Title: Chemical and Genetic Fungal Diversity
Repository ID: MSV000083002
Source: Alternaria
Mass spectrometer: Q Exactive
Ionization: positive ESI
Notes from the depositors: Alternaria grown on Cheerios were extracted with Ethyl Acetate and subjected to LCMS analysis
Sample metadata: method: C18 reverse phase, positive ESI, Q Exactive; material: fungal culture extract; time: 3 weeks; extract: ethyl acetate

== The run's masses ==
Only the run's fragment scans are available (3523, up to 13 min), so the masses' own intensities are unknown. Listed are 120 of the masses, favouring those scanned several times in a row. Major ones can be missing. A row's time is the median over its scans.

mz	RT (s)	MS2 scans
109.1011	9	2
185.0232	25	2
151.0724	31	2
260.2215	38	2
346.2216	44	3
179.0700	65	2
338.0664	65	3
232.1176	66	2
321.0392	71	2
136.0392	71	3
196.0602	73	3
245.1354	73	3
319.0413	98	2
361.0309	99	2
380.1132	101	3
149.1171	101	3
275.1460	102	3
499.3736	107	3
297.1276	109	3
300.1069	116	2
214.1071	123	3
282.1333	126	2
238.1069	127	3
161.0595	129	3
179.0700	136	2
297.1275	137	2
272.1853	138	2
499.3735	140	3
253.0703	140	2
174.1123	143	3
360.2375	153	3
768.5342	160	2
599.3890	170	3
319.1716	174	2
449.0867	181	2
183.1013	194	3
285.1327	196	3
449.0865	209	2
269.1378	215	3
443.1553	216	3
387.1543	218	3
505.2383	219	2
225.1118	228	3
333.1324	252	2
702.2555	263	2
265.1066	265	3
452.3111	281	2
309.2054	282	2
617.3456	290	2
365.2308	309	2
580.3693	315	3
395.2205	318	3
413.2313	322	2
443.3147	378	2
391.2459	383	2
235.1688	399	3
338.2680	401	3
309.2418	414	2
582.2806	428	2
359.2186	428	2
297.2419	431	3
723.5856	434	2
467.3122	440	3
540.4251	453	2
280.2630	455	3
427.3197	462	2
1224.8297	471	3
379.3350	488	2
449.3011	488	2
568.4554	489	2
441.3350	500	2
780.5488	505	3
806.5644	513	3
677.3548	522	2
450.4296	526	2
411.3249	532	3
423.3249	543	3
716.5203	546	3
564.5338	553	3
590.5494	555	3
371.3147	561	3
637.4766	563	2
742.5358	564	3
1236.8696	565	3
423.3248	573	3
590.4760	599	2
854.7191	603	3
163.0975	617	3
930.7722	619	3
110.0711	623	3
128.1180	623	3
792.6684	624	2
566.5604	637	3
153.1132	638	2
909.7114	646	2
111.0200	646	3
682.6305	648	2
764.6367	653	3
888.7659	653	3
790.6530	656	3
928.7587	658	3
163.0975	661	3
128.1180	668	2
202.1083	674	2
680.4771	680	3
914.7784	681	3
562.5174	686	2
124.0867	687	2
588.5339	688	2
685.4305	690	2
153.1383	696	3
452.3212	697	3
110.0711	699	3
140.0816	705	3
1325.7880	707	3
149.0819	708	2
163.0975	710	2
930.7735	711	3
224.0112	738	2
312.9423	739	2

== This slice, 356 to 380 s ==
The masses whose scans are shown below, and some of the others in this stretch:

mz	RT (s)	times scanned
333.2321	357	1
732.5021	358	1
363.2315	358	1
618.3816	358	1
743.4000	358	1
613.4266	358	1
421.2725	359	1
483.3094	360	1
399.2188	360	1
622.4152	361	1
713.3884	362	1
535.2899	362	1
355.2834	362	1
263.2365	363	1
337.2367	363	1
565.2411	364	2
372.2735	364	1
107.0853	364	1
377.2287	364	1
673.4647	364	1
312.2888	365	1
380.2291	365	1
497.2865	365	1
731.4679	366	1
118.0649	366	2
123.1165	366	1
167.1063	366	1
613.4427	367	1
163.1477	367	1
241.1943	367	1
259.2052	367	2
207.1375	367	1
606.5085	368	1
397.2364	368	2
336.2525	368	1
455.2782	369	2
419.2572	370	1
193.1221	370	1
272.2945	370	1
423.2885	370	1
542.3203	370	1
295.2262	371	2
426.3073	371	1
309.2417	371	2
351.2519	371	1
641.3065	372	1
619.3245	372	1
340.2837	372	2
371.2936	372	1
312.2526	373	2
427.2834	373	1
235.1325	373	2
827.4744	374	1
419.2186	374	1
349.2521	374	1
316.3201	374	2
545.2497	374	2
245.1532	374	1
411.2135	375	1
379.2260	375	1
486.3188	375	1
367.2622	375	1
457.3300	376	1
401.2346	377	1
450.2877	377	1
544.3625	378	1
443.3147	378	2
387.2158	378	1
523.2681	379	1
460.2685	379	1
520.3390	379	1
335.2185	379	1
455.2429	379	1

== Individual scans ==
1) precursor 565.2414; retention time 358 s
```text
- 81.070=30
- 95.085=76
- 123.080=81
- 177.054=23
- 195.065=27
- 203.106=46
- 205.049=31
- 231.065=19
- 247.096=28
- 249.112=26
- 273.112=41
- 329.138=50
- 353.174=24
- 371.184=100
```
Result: By mass alone: 123.080 C8H11O+, 95.085 C7H11+, 81.070 C6H9+. Formula candidates: C32H37O9+ 0.67; C24H41N2O11S+ 0.09. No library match.

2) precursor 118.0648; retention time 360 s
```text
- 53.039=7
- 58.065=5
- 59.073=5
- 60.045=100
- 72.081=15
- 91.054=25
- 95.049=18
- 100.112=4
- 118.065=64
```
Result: Mass differences fit HCN to 91.054. Ion formula probably C8H8N+.

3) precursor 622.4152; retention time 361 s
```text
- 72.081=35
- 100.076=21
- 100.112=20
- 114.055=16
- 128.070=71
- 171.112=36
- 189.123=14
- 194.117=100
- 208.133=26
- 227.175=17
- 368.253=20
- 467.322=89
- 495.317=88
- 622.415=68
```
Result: C32H56N5O7+; most likely C32H55N5O7 as [M+H]+. No structure assigned. Confidence 1.00. Likely class: Peptidomimetics.

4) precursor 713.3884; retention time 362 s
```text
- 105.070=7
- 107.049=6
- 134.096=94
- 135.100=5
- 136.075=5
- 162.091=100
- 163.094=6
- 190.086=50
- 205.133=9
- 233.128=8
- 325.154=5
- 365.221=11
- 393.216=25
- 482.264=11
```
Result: Ion formula probably C41H53N4O7+. Confidence 0.56.

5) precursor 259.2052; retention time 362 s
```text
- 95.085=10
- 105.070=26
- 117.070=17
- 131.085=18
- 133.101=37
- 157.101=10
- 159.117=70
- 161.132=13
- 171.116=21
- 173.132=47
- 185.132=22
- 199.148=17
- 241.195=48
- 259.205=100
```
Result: The ion is C18H27O+. Confidence 1.00. Likely class: Fatty Acyls.

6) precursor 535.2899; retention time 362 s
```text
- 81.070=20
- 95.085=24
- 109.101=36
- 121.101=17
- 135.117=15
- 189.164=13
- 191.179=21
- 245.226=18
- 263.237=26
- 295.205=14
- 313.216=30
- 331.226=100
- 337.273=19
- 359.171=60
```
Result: C29H43O9+; most likely C29H42O9 as [M+H]+. No structure assigned. Confidence 0.84.

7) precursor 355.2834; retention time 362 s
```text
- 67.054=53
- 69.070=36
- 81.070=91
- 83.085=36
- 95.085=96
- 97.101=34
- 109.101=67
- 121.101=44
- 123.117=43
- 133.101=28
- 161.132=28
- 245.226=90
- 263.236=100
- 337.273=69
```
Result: The ion is C21H39O4+. Confidence 1.00.

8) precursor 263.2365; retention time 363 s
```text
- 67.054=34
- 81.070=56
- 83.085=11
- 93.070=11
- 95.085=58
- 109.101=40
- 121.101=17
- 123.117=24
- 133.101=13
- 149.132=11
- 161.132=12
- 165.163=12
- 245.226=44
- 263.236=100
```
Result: The ion is C18H31O+. Confidence 1.00. Likely class: Fatty Acyls.

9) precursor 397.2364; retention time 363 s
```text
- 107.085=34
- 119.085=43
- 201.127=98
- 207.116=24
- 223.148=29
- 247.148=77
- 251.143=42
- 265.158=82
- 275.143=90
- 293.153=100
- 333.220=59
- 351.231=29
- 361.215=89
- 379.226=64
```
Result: The ion is C25H33O4+. Confidence 0.99.

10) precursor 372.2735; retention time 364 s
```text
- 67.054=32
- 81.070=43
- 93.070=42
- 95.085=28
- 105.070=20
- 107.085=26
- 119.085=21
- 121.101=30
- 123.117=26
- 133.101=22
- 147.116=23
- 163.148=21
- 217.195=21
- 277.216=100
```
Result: C20H38NO5+; most likely C20H34O5 as [M+NH4]+. No structure assigned. Confidence 0.97.

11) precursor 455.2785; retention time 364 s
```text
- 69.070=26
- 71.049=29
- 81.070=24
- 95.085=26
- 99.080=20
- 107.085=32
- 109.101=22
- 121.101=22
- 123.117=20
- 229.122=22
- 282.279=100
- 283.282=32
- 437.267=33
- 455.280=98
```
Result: The ion is C28H39O5+. Confidence 1.00.

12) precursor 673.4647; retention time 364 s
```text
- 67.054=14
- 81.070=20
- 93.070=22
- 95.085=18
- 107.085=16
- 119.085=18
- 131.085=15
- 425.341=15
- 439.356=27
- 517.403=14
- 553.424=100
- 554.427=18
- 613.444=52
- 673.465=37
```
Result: Mass differences fit C2H4O2 to 613.444. By mass alone: 119.085 C9H11+, 107.085 C8H11+, 95.085 C7H11+, 93.070 C7H9+, 81.070 C6H9+. Formula candidates: C38H66NaO8+ 0.10. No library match. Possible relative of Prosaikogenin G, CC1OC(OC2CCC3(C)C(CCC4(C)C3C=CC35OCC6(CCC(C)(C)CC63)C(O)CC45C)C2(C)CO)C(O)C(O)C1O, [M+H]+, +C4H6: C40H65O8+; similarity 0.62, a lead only.

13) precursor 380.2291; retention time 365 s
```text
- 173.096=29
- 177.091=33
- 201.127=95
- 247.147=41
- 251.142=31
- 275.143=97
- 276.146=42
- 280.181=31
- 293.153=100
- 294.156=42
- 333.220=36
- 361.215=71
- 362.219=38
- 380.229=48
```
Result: Mass differences fit H2O to 362.219. No formula scored well. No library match.

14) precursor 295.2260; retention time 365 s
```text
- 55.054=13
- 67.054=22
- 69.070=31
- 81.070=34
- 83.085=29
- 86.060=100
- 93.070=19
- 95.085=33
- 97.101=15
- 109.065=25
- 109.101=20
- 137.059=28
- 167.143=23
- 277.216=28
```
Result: Mass differences fit H2O to 277.216. The ion is C18H31O3+. Confidence 1.00.

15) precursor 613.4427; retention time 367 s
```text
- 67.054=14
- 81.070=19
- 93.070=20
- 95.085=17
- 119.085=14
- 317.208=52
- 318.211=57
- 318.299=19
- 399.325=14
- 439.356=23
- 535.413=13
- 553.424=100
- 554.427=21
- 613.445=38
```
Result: By mass alone: 119.085 C9H11+, 95.085 C7H11+, 93.070 C7H9+, 81.070 C6H9+, 67.054 C5H7+. No formula scored well. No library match.

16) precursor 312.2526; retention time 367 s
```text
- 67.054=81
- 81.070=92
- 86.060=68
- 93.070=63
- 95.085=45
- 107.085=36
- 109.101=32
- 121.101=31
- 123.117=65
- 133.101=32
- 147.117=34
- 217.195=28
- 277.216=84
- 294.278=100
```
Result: Mass differences fit H2O + NH3 to 277.216. The ion is C18H34NO3+. Confidence 0.98.

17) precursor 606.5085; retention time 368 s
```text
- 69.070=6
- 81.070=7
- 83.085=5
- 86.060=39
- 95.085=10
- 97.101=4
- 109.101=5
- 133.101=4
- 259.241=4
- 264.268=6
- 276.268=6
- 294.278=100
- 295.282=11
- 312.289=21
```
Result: Ion formula probably C37H68NO5+. The call may need more than this one scan. Confidence 0.51.

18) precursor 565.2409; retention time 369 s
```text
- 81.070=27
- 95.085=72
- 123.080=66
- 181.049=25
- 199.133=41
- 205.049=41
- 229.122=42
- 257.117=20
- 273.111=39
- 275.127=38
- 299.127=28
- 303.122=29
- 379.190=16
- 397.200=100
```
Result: By mass alone: 123.080 C8H11O+, 95.085 C7H11+, 81.070 C6H9+. Formula candidates: C32H37O9+ 0.30. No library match.

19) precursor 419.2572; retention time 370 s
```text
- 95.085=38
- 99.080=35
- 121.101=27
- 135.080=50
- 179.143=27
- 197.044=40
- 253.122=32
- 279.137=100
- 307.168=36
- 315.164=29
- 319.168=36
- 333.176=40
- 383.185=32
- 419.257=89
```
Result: Ion formula probably C28H35O3+. A better scan would help confirm this. Confidence 0.89.

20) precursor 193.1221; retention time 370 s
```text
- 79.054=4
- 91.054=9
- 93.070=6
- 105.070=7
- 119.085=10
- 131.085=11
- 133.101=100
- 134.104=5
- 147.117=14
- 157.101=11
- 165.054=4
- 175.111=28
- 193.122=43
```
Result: The ion is C12H17O2+. Confidence 1.00.

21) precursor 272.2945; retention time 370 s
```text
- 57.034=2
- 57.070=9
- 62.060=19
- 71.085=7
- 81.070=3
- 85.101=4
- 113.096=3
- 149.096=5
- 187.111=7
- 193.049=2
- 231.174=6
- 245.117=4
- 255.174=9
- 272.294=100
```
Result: The ion is C17H38NO+. Confidence 0.95.

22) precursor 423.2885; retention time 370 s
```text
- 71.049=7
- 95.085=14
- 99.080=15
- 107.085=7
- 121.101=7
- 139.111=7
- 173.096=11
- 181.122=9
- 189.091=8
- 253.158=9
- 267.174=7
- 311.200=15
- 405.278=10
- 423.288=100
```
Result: The ion is C28H39O3+. Confidence 1.00.

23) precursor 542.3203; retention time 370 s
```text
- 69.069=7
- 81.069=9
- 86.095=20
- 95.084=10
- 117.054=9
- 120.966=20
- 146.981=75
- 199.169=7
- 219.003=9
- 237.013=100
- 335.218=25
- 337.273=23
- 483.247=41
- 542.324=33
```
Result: Mass differences fit C3H9N to 483.247. C26H50NNaO7P+; most likely C26H50NO7P as [M+Na]+. No structure assigned. Confidence 0.95. Likely class: Glycerophospholipids.

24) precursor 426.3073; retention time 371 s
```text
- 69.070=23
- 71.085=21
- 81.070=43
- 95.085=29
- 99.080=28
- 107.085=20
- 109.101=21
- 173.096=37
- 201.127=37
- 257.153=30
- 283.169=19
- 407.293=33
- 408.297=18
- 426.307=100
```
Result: Mass differences fit H2O to 408.297. By mass alone: 99.080 C6H11O+, 95.085 C7H11+, 81.070 C6H9+, 71.085 C5H11+, 69.070 C5H9+. No formula scored well. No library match.

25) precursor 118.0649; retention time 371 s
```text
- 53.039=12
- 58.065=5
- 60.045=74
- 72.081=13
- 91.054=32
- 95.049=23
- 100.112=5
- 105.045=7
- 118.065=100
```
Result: Mass differences fit HCN to 91.054. The ion is C8H8N+.

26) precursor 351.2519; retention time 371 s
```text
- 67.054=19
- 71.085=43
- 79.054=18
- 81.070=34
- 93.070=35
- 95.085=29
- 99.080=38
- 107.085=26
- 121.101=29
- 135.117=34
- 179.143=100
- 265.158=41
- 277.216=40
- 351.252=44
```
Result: The ion is C21H35O4+. Confidence 1.00.

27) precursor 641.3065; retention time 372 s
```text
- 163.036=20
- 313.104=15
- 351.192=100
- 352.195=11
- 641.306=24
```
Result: C37H46NaO8+; most likely C37H46O8 as [M+Na]+. No structure assigned. A better scan would help confirm this. Confidence 0.74.

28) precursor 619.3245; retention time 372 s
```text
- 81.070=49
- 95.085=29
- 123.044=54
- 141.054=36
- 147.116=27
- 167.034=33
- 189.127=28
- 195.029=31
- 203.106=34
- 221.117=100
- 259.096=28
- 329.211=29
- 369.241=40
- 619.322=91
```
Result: Elutes with scan 27, and the two masses fit one molecule, C37H46O8, as [M+Na]+ there and [M+H]+ here. From this scan alone: By mass alone: 147.116 C11H15+, 141.054 C7H9O3+, 123.044 C7H7O2+, 95.085 C7H11+, 81.070 C6H9+. Formula candidates: C37H47O8+ 0.87. Top candidate: [M+H]+ of C37H46O8. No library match.

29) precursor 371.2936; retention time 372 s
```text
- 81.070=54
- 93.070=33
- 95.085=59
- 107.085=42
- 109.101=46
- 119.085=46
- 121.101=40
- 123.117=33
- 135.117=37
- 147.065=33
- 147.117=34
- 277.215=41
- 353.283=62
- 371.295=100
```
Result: The ion is C25H39O2+. Confidence 1.00.

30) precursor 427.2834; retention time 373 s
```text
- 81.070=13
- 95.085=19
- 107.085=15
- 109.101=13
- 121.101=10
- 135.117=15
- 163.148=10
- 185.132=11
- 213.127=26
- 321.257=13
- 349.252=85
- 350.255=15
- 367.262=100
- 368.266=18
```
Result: The ion is C27H39O4+. Confidence 0.99.

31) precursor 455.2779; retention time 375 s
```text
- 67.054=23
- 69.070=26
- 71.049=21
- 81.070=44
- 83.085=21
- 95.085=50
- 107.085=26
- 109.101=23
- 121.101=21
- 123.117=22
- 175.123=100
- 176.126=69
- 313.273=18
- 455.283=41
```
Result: Ion formula probably C28H39O5+. Confidence 0.86.

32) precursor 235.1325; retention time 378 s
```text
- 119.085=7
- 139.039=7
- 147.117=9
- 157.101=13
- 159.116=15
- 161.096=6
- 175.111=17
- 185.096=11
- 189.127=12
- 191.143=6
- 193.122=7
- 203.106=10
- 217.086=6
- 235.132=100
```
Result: The ion is C14H19O3+. Confidence 1.00.

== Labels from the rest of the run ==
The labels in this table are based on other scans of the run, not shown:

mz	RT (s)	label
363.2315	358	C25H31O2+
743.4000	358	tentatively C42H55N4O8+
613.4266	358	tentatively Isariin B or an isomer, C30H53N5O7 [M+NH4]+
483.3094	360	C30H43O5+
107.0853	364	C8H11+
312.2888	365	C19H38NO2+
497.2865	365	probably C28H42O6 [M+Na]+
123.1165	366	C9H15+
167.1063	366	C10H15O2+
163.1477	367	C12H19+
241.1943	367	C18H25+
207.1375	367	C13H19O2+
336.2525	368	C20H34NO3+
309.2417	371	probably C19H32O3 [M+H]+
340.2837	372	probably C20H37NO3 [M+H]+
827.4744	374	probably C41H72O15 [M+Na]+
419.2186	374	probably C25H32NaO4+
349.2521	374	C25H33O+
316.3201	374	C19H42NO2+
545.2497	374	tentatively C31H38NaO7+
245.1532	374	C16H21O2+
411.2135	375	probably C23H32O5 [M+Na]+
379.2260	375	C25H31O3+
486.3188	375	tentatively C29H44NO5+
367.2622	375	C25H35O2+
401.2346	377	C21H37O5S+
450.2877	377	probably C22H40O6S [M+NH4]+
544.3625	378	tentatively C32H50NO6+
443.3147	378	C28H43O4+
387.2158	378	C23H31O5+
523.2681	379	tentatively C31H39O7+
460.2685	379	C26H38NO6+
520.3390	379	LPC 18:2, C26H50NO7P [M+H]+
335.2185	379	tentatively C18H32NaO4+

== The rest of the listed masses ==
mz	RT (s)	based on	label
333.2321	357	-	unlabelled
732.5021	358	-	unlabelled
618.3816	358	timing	probably [M+Na]+ of the molecule that gives 613.4266 (tentatively Isariin B or an isomer)
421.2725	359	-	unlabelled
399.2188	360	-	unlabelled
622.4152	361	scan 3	probably C32H55N5O7 [M+H]+
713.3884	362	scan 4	tentatively C41H53N4O7+
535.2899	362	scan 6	probably C29H42O9 [M+H]+
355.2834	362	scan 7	C21H39O4+
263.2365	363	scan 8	C18H31O+
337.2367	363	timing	probably [M+H-H2O]+ of the molecule that gives 372.2735 (C20H34O5)
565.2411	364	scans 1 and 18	unlabelled
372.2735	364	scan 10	probably C20H34O5 [M+NH4]+
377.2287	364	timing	probably [M+Na]+ of the molecule that gives 372.2735 (C20H34O5)
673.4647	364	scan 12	unlabelled
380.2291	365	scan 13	unlabelled
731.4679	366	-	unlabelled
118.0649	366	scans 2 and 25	tentatively C8H8N+
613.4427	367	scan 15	unlabelled
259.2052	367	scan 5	C18H27O+
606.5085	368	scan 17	tentatively C37H68NO5+
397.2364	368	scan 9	C25H33O4+
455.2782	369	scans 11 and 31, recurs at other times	C28H39O5+ (perhaps background, or a peak's tail)
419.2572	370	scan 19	tentatively C28H35O3+
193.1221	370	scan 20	C12H17O2+
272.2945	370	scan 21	C17H38NO+
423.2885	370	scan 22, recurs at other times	C28H39O3+ (perhaps background, or a peak's tail)
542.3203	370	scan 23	probably C26H50NO7P [M+Na]+
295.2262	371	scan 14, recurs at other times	C18H31O3+ (perhaps background, or a peak's tail)
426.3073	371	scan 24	unlabelled
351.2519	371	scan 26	C21H35O4+
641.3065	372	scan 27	probably C37H46O8 [M+Na]+
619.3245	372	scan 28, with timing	probably [M+H]+ of the molecule that gives 641.3065 (C37H46O8)
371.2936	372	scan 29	C25H39O2+
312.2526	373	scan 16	C18H34NO3+
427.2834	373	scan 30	C27H39O4+
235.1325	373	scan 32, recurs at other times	C14H19O3+ (perhaps background, or a peak's tail)
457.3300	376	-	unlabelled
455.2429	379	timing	probably [M+Na]+ of the molecule that gives 450.2877 (C22H40O6S)

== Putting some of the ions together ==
- At 358 s, 2 masses probably come from one molecule, tentatively Isariin B or an isomer (C30H53N5O7): 613.4266 [M+NH4]+ and 618.3816 [M+Na]+.
- At 364 s, 3 masses probably come from one molecule, C20H34O5: 372.2735 [M+NH4]+, 377.2287 [M+Na]+ and 337.2367 [M+H-H2O]+.
- At 372 s, 2 masses probably come from one molecule, C37H46O8: 641.3065 [M+Na]+ and 619.3245 [M+H]+.
- At 377 s, 2 masses probably come from one molecule, C22H40O6S: 450.2877 [M+NH4]+ and 455.2429 [M+Na]+.